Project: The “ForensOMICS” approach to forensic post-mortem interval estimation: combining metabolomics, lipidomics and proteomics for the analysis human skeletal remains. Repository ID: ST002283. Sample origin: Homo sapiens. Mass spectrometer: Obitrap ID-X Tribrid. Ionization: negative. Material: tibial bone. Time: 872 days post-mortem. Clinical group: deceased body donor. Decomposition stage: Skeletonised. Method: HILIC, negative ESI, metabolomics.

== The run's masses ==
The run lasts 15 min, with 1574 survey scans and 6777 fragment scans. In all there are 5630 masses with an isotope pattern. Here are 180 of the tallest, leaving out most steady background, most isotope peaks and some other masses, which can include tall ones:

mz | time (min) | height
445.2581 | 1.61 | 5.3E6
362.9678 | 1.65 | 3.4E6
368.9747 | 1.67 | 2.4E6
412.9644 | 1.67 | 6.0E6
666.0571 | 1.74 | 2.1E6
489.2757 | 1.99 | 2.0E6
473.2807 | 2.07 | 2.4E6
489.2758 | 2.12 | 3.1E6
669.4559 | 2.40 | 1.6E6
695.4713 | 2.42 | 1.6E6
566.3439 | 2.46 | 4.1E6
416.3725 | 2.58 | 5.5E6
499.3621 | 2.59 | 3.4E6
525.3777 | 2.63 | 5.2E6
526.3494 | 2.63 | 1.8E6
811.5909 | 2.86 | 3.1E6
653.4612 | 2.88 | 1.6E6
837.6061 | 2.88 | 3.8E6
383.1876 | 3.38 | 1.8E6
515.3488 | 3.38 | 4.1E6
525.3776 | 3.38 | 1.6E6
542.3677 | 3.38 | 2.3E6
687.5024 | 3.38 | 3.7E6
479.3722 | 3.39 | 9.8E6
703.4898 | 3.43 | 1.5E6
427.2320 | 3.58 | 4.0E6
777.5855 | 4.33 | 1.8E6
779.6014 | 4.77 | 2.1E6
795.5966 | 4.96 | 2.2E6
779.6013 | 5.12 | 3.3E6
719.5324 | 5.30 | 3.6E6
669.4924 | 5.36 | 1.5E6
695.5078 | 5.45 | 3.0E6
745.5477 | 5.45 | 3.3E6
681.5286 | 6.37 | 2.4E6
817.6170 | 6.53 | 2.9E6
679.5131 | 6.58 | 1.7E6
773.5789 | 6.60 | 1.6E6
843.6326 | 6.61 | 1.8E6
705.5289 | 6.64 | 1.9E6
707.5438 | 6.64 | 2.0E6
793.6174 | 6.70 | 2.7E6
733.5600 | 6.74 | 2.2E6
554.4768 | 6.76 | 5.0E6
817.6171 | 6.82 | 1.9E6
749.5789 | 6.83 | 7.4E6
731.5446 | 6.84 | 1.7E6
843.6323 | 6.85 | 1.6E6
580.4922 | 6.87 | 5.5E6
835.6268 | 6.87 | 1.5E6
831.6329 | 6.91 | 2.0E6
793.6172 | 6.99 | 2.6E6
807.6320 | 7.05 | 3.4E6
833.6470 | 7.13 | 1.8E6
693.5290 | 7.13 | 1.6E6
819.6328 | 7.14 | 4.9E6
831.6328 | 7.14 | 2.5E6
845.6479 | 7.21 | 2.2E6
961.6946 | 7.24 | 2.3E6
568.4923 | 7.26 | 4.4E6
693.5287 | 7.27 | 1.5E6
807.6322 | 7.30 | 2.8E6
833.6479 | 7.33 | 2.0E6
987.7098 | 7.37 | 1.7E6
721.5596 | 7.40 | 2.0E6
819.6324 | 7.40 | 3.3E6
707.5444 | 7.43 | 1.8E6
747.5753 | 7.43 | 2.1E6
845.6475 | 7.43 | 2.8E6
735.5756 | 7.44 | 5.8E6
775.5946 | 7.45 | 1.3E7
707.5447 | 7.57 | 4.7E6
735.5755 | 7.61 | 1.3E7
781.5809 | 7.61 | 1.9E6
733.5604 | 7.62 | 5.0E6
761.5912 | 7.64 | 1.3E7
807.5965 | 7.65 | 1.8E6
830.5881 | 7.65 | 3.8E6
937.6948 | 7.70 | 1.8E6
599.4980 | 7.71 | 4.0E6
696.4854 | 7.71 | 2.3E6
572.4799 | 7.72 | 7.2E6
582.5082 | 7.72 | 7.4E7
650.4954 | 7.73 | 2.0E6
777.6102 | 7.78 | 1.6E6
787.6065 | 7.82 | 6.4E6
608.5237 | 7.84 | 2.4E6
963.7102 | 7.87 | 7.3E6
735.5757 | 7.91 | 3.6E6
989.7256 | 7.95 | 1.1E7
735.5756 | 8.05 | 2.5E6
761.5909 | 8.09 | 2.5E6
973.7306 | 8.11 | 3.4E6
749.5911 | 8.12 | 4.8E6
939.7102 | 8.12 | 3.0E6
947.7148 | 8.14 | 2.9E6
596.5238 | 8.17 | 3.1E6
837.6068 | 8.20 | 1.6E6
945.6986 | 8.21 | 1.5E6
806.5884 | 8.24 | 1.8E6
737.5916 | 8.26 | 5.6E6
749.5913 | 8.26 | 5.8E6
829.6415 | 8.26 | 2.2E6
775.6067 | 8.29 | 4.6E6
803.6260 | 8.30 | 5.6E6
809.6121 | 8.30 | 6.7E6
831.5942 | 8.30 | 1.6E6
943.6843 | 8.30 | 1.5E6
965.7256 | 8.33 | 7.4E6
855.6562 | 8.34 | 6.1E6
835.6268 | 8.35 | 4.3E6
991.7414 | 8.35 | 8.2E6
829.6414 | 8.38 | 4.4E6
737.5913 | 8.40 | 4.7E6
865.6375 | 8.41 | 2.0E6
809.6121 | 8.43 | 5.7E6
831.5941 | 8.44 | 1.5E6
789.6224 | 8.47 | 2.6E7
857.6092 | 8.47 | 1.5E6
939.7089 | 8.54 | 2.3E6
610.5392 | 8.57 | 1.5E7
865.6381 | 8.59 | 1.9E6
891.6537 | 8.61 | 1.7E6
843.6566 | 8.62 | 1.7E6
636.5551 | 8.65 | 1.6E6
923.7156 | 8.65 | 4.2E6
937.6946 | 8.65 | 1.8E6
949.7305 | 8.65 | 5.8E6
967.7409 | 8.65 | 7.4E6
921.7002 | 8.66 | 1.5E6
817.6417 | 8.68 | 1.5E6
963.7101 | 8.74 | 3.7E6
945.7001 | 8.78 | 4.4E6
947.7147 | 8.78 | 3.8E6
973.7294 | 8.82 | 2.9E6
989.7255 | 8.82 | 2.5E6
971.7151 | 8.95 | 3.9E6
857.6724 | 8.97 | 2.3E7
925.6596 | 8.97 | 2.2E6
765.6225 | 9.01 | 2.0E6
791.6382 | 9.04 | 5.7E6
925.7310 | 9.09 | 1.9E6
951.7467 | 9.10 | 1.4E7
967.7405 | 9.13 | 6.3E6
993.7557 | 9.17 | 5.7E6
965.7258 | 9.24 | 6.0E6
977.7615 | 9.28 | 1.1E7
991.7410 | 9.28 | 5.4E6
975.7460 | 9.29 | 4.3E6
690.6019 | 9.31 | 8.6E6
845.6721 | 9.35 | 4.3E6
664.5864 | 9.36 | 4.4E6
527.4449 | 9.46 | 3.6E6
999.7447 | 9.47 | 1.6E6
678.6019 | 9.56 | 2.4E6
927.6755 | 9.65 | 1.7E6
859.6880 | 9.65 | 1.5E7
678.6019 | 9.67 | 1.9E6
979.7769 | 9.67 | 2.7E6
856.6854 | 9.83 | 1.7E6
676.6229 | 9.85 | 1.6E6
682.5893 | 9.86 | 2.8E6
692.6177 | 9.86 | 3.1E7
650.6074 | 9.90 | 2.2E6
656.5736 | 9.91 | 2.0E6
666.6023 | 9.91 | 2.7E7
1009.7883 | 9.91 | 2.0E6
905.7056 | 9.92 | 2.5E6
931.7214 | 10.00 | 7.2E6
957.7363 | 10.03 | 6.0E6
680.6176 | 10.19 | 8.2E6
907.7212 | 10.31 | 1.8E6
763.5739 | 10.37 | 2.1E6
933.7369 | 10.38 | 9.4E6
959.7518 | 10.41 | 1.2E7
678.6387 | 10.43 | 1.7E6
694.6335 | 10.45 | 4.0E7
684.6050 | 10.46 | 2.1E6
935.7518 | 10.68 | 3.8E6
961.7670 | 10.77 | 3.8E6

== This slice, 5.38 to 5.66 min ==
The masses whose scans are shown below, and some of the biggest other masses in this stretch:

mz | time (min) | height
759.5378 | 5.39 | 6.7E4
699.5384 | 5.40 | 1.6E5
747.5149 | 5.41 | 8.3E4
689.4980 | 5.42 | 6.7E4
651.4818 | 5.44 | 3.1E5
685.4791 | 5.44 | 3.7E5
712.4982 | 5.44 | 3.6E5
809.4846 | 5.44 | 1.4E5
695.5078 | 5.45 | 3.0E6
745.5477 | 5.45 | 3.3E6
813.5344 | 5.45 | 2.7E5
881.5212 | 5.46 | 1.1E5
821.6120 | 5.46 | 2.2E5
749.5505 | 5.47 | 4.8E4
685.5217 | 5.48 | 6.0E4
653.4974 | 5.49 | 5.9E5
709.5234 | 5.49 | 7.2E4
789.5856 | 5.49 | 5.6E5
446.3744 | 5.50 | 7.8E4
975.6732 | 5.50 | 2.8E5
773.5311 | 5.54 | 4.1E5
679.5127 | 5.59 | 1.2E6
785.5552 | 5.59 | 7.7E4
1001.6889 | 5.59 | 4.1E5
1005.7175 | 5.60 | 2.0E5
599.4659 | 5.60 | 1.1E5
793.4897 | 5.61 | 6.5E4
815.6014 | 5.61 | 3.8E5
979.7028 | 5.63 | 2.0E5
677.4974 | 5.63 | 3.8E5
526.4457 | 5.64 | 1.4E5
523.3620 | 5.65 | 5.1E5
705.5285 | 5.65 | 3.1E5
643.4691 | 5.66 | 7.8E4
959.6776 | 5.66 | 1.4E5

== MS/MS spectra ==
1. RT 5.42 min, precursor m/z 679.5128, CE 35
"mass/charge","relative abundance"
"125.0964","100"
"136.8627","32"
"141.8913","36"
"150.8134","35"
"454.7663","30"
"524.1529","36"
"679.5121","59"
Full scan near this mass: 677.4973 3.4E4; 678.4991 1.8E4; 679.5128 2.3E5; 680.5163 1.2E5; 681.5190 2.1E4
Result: Ion formula probably C40H71O8-. This scan alone may not settle the call. Some main peaks are unassigned, so the spectrum may be mixed.

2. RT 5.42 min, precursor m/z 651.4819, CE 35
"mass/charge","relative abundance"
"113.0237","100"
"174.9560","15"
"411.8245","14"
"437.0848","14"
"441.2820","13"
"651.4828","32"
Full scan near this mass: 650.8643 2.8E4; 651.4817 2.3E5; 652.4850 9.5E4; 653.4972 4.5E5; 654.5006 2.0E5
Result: Ion formula probably C38H67O8-. (p = 0.51).
Fragment ions:
m/z 651.4828 C38H67O8- (precursor)
m/z 441.2820 C24H41O7-
m/z 113.0237 C5H5O3-

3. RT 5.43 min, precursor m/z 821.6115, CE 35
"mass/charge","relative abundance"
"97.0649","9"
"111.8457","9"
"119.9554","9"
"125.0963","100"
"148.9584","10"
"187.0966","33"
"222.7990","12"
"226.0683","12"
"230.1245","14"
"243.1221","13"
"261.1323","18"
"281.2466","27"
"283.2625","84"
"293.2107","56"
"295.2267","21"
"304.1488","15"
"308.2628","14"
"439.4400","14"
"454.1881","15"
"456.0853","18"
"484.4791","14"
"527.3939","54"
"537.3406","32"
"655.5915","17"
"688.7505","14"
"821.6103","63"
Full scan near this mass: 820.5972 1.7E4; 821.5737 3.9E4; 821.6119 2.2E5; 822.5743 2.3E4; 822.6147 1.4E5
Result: Ion formula probably C48H85O10-. This scan alone may not settle the call. (p = 0.89).
Fragment ions:
m/z 821.6103 C48H85O10- (precursor)
m/z 655.5915 C40H79O6-
m/z 537.3406 C30H49O8-
m/z 527.3939 C30H55O7-
m/z 295.2267 C18H31O3-
m/z 293.2107 C18H29O3-
m/z 283.2625 C18H35O2-
m/z 281.2466 C18H33O2-
m/z 261.1323 C12H21O6-
m/z 243.1221 C12H19O5-
m/z 187.0966 C9H15O4-
m/z 125.0963 C8H13O-
m/z 97.0649 C6H9O-

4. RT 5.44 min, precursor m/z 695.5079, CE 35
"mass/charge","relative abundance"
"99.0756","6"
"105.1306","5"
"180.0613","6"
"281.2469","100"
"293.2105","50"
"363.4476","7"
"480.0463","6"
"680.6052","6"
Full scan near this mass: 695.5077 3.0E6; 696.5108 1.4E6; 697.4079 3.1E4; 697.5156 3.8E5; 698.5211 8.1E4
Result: Formula candidates: C40H71O9- 0.62. Top candidate: [M-H]- of C40H72O9. Assuming C40H71O9-: assigned product ions: 293.2105 C18H29O3-, 281.2469 C18H33O2-. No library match.

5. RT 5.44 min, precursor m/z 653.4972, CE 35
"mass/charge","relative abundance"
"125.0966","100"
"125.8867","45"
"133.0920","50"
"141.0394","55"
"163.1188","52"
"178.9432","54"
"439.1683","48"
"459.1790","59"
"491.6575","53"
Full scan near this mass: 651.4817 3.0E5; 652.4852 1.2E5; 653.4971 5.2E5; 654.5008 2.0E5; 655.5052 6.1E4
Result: Ion formula probably C38H69O8-. This scan alone may not settle the call. Some main peaks are unassigned, so the spectrum may be mixed.

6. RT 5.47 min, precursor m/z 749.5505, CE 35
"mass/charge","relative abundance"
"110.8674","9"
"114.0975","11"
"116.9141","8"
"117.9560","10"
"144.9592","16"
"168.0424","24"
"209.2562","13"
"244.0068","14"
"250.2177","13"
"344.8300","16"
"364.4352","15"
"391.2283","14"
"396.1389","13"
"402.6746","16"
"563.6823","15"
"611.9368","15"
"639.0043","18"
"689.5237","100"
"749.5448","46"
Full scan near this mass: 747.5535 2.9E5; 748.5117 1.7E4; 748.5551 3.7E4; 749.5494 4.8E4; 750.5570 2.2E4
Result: Ion formula probably C39H78N2O9P-. This scan alone may not settle the call.

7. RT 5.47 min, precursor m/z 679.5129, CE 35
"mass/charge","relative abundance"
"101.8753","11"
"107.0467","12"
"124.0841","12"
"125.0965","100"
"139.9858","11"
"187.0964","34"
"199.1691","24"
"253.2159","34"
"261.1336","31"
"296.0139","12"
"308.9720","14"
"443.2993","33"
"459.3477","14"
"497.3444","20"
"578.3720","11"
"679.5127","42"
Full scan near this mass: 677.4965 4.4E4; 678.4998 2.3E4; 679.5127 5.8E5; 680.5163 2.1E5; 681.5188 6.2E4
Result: Ion formula probably C40H71O8-.
Fragment ions:
m/z 679.5127 C40H71O8- (precursor)
m/z 497.3444 C28H49O7-
m/z 459.3477 C29H47O4-
m/z 443.2993 C24H43O7-
m/z 261.1336 C12H21O6-
m/z 253.2159 C16H29O2-
m/z 199.1691 C12H23O2-
m/z 187.0964 C9H15O4-
m/z 125.0965 C8H13O-

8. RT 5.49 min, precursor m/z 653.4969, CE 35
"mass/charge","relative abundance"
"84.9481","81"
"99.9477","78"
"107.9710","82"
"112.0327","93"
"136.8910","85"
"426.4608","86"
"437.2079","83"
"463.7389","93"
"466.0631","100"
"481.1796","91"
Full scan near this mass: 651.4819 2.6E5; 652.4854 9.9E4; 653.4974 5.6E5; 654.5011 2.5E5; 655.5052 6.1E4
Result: Ion formula probably C38H69O8-. This scan alone may not settle the call. Some main peaks are unassigned, so the spectrum may be mixed.

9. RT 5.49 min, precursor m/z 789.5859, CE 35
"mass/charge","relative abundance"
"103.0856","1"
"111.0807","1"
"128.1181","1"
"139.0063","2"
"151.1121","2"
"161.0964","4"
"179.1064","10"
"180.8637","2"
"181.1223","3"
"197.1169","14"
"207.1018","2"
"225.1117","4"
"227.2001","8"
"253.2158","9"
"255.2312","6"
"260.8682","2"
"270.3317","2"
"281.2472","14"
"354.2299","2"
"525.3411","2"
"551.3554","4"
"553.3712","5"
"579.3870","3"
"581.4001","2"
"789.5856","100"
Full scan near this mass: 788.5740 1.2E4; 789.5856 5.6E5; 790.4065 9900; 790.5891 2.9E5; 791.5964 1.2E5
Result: Ion formula probably C47H81O9-.
Fragment ions:
m/z 789.5856 C47H81O9- (precursor)
m/z 581.4001 C33H57O8-
m/z 579.3870 C33H55O8-
m/z 553.3712 C31H53O8-
m/z 551.3554 C31H51O8-
m/z 525.3411 C29H49O8-
m/z 281.2472 C18H33O2-
m/z 255.2312 C16H31O2-
m/z 253.2158 C16H29O2-
m/z 227.2001 C14H27O2-
m/z 225.1117 C12H17O4-
m/z 207.1018 C12H15O3-
m/z 197.1169 C11H17O3-
m/z 181.1223 C11H17O2-
m/z 179.1064 C11H15O2-
m/z 161.0964 C11H13O-
m/z 151.1121 C10H15O-
m/z 111.0807 C7H11O-

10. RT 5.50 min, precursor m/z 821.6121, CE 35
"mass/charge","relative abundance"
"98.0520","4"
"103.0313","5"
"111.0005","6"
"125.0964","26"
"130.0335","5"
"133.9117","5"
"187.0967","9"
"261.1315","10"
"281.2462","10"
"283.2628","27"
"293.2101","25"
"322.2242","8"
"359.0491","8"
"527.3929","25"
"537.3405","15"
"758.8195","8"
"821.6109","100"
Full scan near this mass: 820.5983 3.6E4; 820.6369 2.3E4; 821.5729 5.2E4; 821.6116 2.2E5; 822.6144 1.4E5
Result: Ion formula probably C48H85O10-. This ion alone may not settle the call. (p = 0.69).
Fragment ions:
m/z 821.6109 C48H85O10- (precursor)
m/z 537.3405 C30H49O8-
m/z 527.3929 C30H55O7-
m/z 293.2101 C18H29O3-
m/z 283.2628 C18H35O2-
m/z 281.2462 C18H33O2-
m/z 261.1315 C12H21O6-
m/z 187.0967 C9H15O4-
m/z 125.0964 C8H13O-

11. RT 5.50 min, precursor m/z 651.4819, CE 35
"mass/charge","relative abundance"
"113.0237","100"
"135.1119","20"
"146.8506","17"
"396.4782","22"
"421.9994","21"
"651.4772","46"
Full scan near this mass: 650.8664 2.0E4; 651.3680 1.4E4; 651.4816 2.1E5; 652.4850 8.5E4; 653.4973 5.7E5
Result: Ion formula probably C38H67O8-. This scan alone may not settle the call. (p = 0.75).
Fragment ions:
m/z 651.4772 C38H67O8- (precursor)
m/z 113.0237 C5H5O3-

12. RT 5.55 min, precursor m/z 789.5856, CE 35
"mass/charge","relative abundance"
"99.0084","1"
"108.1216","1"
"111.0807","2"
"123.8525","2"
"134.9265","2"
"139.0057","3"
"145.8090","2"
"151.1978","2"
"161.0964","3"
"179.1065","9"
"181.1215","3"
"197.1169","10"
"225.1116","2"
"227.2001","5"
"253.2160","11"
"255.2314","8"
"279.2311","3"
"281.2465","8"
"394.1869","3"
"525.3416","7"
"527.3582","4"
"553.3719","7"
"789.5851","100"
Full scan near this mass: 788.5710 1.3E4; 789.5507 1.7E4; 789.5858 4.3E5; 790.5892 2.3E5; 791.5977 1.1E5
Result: Ion formula probably C47H81O9-.
Fragment ions:
m/z 789.5851 C47H81O9- (precursor)
m/z 553.3719 C31H53O8-
m/z 527.3582 C29H51O8-
m/z 525.3416 C29H49O8-
m/z 281.2465 C18H33O2-
m/z 279.2311 C18H31O2-
m/z 255.2314 C16H31O2-
m/z 253.2160 C16H29O2-
m/z 227.2001 C14H27O2-
m/z 225.1116 C12H17O4-
m/z 197.1169 C11H17O3-
m/z 181.1215 C11H17O2-
m/z 179.1065 C11H15O2-
m/z 161.0964 C11H13O-
m/z 111.0807 C7H11O-
m/z 99.0084 C4H3O3-

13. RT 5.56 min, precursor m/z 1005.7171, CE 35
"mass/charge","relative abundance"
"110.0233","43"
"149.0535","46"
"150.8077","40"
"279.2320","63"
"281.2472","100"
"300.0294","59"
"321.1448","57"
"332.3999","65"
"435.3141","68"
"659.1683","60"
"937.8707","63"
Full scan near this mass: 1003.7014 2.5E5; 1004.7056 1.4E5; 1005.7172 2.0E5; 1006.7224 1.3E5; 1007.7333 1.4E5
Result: Ion formula probably C58H102O11P-. (p = 0.53).
Possible structures for C58H103O11P [M-H]- (probability):
12% CCCC=CCC=CCCCCCCCC(=O)OC(CO)COP(=O)(O)OCC(COC(=O)CCCCCCCC=CCCCCCCCC)OC(=O)CCCCCCCC=CCC=CCCCCC
5% CCCC=CCC=CCCCCCCCC(=O)OCC(COP(=O)(O)OCC(CO)OC(=O)CCCCCCCC=CCCCCCCCC)OC(=O)CCCCCCCC=CCC=CCCCCC
83% not listed
Fragment ions:
m/z 321.1448 C14H26O6P-
m/z 281.2472 C18H33O2-
m/z 279.2320 C18H31O2-

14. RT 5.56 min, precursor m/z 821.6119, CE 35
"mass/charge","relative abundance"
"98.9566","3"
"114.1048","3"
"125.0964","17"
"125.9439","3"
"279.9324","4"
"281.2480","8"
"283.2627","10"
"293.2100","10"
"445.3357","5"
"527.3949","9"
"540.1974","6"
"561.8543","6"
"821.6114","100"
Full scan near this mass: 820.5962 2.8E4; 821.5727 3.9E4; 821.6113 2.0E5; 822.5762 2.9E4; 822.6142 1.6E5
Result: Ion formula probably C48H85O10-. This ion alone may not settle the call. (p = 0.56).
Fragment ions:
m/z 821.6114 C48H85O10- (precursor)
m/z 527.3949 C30H55O7-
m/z 293.2100 C18H29O3-
m/z 283.2627 C18H35O2-
m/z 281.2480 C18H33O2-
m/z 125.0964 C8H13O-

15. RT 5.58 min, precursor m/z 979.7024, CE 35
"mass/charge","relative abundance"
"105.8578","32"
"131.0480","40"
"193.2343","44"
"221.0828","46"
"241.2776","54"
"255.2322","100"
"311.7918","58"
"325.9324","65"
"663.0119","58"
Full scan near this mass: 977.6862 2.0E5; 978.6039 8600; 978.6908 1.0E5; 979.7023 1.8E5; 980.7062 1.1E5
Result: Ion formula probably C63H95O8-.

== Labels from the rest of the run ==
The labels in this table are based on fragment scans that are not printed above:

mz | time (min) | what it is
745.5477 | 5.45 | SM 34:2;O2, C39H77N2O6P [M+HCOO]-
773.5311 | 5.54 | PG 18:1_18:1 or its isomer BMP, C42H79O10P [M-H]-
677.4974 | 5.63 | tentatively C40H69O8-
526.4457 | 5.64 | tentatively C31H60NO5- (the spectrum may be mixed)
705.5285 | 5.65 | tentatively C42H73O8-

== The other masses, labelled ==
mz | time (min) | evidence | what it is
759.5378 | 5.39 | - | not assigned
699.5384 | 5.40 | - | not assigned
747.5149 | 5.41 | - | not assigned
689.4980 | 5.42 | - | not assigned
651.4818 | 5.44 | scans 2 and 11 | tentatively C38H67O8-
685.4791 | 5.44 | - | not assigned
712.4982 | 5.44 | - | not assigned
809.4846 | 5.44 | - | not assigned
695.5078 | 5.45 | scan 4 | not assigned
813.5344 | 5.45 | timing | probably [M+HCOO+HCOONa]- of the molecule that gives 745.5477 (SM 34:2;O2)
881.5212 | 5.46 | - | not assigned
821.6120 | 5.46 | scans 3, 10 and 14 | tentatively C48H85O10-
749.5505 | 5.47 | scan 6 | tentatively C39H78N2O9P-
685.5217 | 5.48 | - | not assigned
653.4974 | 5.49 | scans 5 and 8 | tentatively C38H69O8- (the spectrum may be mixed)
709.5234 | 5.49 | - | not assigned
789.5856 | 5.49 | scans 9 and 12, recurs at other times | tentatively C47H81O9- (perhaps background, or a peak's tail)
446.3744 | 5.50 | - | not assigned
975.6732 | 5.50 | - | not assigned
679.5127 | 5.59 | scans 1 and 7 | tentatively C40H71O8- (the spectrum may be mixed)
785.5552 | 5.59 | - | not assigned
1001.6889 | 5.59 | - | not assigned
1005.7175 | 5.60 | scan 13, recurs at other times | tentatively C58H102O11P- (perhaps background, or a peak's tail)
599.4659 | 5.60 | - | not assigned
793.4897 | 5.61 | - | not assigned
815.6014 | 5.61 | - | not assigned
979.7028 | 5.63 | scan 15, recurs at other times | tentatively C63H95O8- (perhaps background, or a peak's tail)
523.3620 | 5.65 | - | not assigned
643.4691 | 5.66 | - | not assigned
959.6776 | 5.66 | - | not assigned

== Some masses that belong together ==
- At 5.45 min, 2 masses probably come from one molecule, SM 34:2;O2 (C39H77N2O6P): 745.5477 [M+HCOO]- and 813.5344 [M+HCOO+HCOONa]-.